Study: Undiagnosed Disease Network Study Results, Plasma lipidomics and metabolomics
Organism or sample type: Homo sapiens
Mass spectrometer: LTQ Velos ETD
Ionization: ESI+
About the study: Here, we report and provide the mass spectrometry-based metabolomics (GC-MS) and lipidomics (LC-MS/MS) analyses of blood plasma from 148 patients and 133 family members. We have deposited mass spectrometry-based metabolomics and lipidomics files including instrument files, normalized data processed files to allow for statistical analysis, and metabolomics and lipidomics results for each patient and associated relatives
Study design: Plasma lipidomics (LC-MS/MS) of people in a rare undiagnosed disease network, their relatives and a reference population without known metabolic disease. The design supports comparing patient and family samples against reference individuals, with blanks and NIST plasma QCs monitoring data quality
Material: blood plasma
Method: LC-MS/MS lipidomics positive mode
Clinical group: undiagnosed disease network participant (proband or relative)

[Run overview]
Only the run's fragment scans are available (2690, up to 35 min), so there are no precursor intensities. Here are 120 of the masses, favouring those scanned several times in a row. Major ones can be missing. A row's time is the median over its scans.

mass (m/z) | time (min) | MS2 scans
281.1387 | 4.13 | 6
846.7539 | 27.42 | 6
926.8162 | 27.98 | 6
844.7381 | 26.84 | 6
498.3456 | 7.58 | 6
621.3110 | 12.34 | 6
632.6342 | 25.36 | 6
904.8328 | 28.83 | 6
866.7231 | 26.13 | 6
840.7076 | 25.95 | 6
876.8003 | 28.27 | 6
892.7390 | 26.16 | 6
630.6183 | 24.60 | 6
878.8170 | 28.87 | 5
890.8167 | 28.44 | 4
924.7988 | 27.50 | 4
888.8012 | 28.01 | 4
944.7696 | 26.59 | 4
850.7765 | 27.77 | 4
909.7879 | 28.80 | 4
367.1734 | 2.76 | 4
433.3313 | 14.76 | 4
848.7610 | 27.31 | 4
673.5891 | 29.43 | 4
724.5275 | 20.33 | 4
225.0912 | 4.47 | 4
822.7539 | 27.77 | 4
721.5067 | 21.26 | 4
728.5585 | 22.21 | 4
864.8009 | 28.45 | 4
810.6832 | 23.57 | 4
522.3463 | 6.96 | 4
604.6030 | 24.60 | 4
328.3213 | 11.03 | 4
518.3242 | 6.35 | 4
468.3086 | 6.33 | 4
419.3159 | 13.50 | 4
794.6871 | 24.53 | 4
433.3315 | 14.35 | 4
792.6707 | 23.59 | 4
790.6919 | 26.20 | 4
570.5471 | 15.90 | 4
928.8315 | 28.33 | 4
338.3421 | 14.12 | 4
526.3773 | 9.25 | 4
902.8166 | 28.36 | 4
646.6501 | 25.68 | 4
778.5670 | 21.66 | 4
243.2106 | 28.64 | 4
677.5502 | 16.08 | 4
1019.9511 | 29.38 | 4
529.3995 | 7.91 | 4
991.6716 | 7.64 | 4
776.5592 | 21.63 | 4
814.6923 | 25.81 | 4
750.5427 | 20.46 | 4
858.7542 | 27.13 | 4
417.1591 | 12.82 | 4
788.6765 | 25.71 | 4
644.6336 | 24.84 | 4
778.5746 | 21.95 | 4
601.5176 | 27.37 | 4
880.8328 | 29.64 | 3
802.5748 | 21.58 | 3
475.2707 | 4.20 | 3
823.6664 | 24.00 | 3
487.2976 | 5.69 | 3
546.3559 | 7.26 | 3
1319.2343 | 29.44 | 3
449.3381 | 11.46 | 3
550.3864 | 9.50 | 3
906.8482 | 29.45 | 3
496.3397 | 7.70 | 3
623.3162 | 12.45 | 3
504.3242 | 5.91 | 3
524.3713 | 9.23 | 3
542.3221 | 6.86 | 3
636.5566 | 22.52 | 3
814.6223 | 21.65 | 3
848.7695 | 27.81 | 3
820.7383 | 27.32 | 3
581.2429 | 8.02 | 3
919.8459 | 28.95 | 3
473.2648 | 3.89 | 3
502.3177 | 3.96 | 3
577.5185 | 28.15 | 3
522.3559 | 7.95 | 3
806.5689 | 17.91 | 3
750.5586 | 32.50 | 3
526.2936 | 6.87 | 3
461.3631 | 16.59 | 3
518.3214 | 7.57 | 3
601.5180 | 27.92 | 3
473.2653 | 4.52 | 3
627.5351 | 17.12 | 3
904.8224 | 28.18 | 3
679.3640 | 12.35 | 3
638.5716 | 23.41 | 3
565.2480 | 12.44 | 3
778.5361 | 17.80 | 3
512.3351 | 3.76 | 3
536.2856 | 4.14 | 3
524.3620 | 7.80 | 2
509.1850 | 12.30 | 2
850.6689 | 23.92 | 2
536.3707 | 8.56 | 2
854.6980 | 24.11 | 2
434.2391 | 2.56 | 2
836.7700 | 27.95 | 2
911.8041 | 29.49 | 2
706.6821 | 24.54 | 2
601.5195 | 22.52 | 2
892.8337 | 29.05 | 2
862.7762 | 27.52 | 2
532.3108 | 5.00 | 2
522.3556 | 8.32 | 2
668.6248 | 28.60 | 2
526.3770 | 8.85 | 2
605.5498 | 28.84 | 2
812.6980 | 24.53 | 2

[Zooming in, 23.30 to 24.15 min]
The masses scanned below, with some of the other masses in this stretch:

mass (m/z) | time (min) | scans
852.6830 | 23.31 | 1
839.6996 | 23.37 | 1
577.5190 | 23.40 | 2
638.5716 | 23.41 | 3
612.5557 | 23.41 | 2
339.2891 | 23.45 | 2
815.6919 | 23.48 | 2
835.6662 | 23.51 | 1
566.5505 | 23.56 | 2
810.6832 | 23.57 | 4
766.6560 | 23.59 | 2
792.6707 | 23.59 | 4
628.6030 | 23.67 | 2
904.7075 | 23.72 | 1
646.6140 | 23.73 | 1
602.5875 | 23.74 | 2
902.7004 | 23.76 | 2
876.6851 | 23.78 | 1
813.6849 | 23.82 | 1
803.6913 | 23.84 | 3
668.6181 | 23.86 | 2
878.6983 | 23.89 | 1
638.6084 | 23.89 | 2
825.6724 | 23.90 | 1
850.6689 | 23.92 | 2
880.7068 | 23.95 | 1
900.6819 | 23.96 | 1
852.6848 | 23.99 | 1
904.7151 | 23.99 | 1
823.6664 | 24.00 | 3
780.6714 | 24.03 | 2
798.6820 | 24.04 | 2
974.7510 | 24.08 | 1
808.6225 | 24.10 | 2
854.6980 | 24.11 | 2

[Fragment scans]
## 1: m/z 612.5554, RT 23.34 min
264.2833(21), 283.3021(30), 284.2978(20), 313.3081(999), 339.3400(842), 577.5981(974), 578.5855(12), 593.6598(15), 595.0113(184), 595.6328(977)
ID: Ion formula C37H74NO5+; adduct and structure open. This scan alone may not settle the call. Much of the strong signal is not assigned to this ion.

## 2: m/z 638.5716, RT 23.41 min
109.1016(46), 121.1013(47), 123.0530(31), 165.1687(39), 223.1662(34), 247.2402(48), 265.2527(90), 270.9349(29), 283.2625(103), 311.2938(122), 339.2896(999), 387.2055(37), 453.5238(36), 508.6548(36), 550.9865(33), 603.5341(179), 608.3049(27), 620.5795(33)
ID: The fragments point to diacylglycerol: DG 18:1_18:1, C39H72O5, [M+NH4]+.
Fragment ions: 603.5341 C39H71O4+ (H2O + NH3 lost); 339.2896 C21H39O3+; 311.2938 C20H39O2+; 283.2625 C18H35O2+; 265.2527 C18H33O+; 121.1013 C9H13+; 109.1016 C8H13+

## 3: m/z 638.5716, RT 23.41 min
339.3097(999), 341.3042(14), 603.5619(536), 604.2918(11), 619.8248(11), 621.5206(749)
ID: Ion formula C39H76NO5+; adduct and structure open. This scan alone may not settle the call. Much of the strong signal is not assigned to this ion.

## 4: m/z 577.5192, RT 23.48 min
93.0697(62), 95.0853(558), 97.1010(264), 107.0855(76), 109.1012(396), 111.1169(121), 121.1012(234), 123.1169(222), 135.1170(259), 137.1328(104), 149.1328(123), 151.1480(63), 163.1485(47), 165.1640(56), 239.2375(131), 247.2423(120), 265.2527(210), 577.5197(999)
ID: Ion formula C37H69O4+; adduct and structure open. Confidence 1.00. Likely class: Glycerolipids.
Fragment ions: 577.5197 C37H69O4+ precursor; 265.2527 C18H33O+; 247.2423 C18H31+; 239.2375 C16H31O+; 165.1640 C12H21+; 163.1485 C12H19+; 151.1480 C11H19+; 149.1328 C11H17+; 137.1328 C10H17+; 135.1170 C10H15+; 123.1169 C9H15+; 121.1012 C9H13+; 111.1169 C8H15+; 109.1012 C8H13+; 107.0855 C8H11+; 97.1010 C7H13+; 95.0853 C7H11+; 93.0697 C7H9+

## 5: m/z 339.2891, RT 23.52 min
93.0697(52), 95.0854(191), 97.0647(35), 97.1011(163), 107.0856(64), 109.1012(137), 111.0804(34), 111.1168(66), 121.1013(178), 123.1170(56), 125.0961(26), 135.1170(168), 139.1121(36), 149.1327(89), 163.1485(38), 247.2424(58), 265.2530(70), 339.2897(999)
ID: [M+H-H2O]+ of MG 18:1, C21H40O4; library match, given at the level the spectrum supports. Double-bond position and branching are not determined. Belongs to monoacylglycerol.
Fragment ions: 339.2897 C21H39O3+ precursor; 265.2530 C18H33O+ (C3H6O2 lost); 247.2424 C18H31+ (C3H8O3 lost); 163.1485 C12H19+; 149.1327 C11H17+; 139.1121 C9H15O+; 135.1170 C10H15+; 125.0961 C8H13O+; 123.1170 C9H15+; 121.1013 C9H13+; 111.1168 C8H15+; 111.0804 C7H11O+; 109.1012 C8H13+; 107.0856 C8H11+; 97.1011 C7H13+; 97.0647 C6H9O+; 95.0854 C7H11+; 93.0697 C7H9+

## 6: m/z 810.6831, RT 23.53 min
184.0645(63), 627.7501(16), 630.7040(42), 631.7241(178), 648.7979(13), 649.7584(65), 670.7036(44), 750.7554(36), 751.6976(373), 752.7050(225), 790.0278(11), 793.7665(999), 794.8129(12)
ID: Ion formula C48H92NO8+; adduct and structure open. This scan alone may not settle the call. Much of the strong signal is not assigned to this ion.

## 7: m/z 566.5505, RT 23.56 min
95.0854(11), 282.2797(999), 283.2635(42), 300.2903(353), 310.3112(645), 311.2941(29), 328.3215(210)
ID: Ion C36H72NO3+, likely [M+H]+ of C36H71NO3; structure open. Confidence 0.99. Likely class: Fatty Acyls.
Candidates for C36H71NO3 [M+H]+, with the chance of each: N-hexadecanoyl-N-(2-hydroxyethyl)octadecanamide, CCCCCCCCCCCCCCCCCC(=O)N(CCO)C(=O)CCCCCCCCCCCCCCC 6%; CCCCCCCCCCCCCCCCCC(=O)NCCOC(=O)CCCCCCCCCCCCCCC (in silico) 3%; CCCCCCCCCCCCCCCCCC(=O)OCCNC(=O)CCCCCCCCCCCCCCC (in silico) 3%; other 88%
Fragment ions: 328.3215 C20H42NO2+; 310.3112 C20H40NO+; 300.2903 C18H38NO2+; 283.2635 C18H35O2+; 282.2797 C18H36NO+

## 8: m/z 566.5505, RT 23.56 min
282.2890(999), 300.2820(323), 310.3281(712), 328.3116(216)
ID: Ion formula C36H72NO3+; adduct and structure open. This scan alone may not settle the call.

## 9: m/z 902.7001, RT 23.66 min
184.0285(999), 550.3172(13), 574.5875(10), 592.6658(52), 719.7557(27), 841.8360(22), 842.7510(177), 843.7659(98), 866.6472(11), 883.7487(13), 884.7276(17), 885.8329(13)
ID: Best ion formula, uncertain: C54H97NO7P+. This scan alone may not settle the call. Confidence 0.74.
Fragment ions: 184.0285 C8H9O3P+•

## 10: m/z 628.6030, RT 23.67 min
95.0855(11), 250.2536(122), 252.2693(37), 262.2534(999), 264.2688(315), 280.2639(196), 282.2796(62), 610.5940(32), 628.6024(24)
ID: Level 3: Cer 42:3;O2 | C42H79NO3 | [M+H-H2O]+. Only the total of carbons and double bonds is known.
Fragment ions: 628.6024 C42H78NO2+ precursor; 282.2796 C18H36NO+; 280.2639 C18H34NO+; 264.2688 C18H34N+; 262.2534 C18H32N+; 250.2536 C17H32N+

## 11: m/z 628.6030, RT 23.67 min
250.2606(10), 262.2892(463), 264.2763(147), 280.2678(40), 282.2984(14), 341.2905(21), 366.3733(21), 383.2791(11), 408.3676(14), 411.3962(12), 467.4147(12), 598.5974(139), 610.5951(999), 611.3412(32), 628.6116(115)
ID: Ion formula C42H78NO2+; adduct and structure open. This scan alone may not settle the call.

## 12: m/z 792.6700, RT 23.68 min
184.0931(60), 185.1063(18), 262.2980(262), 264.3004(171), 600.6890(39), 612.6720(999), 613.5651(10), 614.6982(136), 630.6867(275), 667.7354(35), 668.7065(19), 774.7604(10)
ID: Best ion formula, uncertain: C48H90NO7+. This scan alone may not settle the call.

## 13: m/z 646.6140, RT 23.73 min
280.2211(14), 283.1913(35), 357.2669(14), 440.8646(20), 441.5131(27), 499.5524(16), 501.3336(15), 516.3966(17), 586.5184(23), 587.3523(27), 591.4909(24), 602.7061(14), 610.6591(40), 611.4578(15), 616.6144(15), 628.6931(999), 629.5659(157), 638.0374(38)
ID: Ion formula C42H80NO3+; adduct and structure open. This scan alone may not settle the call. Much of the strong signal is not assigned to this ion.

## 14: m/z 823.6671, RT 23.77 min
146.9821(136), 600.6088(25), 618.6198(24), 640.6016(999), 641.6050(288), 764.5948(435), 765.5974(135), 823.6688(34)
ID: Ion C46H93N2NaO6P+, likely [M+Na]+ of C46H93N2O6P; structure open. Confidence 0.90. Likely class: Sphingolipids.
Fragment ions: 823.6688 C46H93N2NaO6P+ precursor; 764.5948 C43H84NNaO6P+ (C3H9N lost); 146.9821 C2H5NaO4P+

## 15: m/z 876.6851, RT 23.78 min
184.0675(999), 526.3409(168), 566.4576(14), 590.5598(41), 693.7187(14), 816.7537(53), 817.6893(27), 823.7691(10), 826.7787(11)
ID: Best ion formula, uncertain: C52H95NO7P+. This scan alone may not settle the call. Much of the strong signal is not assigned to this ion.

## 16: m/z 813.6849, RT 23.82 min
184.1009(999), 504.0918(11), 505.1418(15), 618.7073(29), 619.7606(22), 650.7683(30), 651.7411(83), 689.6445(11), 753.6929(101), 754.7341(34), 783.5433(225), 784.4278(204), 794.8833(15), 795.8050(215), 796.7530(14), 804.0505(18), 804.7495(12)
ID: Likely the lipid SM 42:2;O2 (C47H93N2O6P, [M+H]+). This scan alone may not settle the call. Confidence 0.75.

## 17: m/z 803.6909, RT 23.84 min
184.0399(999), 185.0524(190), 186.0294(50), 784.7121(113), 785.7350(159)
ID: Best ion formula, uncertain: C46H94N2O6P+. What was isolated is the M+2 isotope of that ion.

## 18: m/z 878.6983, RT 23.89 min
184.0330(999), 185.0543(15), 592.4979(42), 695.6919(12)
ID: Best ion formula, uncertain: C52H97NO7P+. This scan alone may not settle the call. Much of the strong signal is not assigned to this ion.

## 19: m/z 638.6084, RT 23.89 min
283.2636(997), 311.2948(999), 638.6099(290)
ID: Best ion formula, uncertain: C40H80NO4+. Confidence 0.85.
Fragment ions: 638.6099 C40H80NO4+ precursor; 311.2948 C20H39O2+; 283.2636 C18H35O2+

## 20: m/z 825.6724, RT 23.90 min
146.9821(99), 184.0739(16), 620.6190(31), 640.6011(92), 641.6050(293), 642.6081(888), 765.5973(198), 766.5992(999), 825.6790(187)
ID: Best ion formula, uncertain: C46H93N2NaO6P+. What was isolated is the M+2 isotope of that ion.

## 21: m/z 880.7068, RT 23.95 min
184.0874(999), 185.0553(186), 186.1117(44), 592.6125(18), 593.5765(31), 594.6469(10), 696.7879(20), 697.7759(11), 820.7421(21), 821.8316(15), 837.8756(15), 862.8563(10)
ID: Best ion formula, uncertain: C52H97NO7P+. What was isolated is the M+2 isotope of that ion. Confidence 0.60.

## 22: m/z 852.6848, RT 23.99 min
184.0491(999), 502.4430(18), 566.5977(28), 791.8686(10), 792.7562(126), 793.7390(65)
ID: Best ion formula, uncertain: C50H95NO7P+. This scan alone may not settle the call. Confidence 0.78.

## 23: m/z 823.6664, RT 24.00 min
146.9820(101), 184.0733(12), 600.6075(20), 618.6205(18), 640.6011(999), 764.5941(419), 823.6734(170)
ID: Ion C46H93N2NaO6P+, likely [M+Na]+ of C46H93N2O6P; structure open. Confidence 0.92. Likely class: Sphingolipids.
Fragment ions: 823.6734 C46H93N2NaO6P+ precursor; 764.5941 C43H84NNaO6P+ (C3H9N lost); 146.9820 C2H5NaO4P+

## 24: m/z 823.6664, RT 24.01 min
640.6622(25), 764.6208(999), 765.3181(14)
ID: Ion formula C46H93N2NaO6P+; adduct and structure open. This scan alone may not settle the call.

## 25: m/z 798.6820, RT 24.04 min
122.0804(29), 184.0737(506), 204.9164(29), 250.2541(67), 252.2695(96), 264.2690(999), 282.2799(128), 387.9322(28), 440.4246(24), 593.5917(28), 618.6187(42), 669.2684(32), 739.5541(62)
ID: Level 3: HexCer 18:1;O2/23:0 | C47H91NO8 | [M+H]+.
Fragment ions: 618.6187 C41H80NO2+; 282.2799 C18H36NO+; 264.2690 C18H34N+; 252.2695 C17H34N+

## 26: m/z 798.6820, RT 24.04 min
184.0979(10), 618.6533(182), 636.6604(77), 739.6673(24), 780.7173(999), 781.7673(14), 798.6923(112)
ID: Best ion formula, uncertain: C47H92NO8+. This ion alone may not settle the call. Much of the strong signal is not assigned to this ion.

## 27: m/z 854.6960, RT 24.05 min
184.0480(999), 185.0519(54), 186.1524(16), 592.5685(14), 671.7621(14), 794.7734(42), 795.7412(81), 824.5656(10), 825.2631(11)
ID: Best ion formula, uncertain: C50H97NO7P+. This scan alone may not settle the call.

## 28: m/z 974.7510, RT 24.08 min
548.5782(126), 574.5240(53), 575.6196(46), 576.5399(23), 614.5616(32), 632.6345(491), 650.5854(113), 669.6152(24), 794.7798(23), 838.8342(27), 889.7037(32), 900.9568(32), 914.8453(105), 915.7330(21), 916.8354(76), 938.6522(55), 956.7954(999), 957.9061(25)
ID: Best ion formula, uncertain: C54H104NO13+.

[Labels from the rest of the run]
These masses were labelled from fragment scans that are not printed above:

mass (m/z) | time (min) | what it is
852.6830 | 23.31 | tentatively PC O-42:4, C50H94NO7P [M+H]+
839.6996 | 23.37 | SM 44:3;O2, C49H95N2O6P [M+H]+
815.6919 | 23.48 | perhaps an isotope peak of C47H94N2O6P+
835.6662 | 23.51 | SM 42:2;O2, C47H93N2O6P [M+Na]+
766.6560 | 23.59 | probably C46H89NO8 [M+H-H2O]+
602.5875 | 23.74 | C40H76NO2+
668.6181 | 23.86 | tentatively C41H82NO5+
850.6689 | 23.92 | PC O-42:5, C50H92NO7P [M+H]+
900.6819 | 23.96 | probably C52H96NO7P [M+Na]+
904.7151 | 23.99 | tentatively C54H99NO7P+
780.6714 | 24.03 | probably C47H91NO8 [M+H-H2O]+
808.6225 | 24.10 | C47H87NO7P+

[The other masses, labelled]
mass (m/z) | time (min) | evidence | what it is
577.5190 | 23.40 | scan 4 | C37H69O4+
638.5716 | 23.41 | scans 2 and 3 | DG 18:1_18:1, C39H72O5 [M+NH4]+
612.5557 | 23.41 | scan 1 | probably C37H74NO5+ (the spectrum may be mixed)
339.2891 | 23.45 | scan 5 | putatively MG 18:1, C21H40O4 [M+H-H2O]+
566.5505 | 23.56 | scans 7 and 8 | probably C36H71NO3 [M+H]+
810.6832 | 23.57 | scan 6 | probably C48H92NO8+ (the spectrum may be mixed)
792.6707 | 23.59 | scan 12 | tentatively C48H90NO7+
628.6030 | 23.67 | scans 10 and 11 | Cer 42:3;O2, C42H79NO3 [M+H-H2O]+
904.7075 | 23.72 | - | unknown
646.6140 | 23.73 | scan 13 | probably C42H80NO3+ (the spectrum may be mixed)
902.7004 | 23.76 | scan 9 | tentatively C54H97NO7P+
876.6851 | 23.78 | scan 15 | tentatively C52H95NO7P+ (the spectrum may be mixed)
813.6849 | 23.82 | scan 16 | likely SM 42:2;O2, C47H93N2O6P [M+H]+
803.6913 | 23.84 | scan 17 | perhaps an isotope peak of C46H94N2O6P+
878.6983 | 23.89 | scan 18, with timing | probably [M+H]+ of the molecule that gives 900.6819 (C52H96NO7P)
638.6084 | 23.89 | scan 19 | tentatively C40H80NO4+
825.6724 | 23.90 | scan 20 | perhaps an isotope peak of C46H93N2NaO6P+
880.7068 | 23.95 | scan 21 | perhaps an isotope peak of C52H97NO7P+
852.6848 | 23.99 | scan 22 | tentatively C50H95NO7P+
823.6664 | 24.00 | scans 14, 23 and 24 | probably C46H93N2O6P [M+Na]+
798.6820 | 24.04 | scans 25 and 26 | HexCer 18:1;O2/23:0, C47H91NO8 [M+H]+
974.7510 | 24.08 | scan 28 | tentatively C54H104NO13+
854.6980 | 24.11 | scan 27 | tentatively C50H97NO7P+

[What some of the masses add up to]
- At 23.96 min, 2 masses probably come from one molecule, C52H96NO7P: 900.6819 [M+Na]+ and 878.6983 [M+H]+.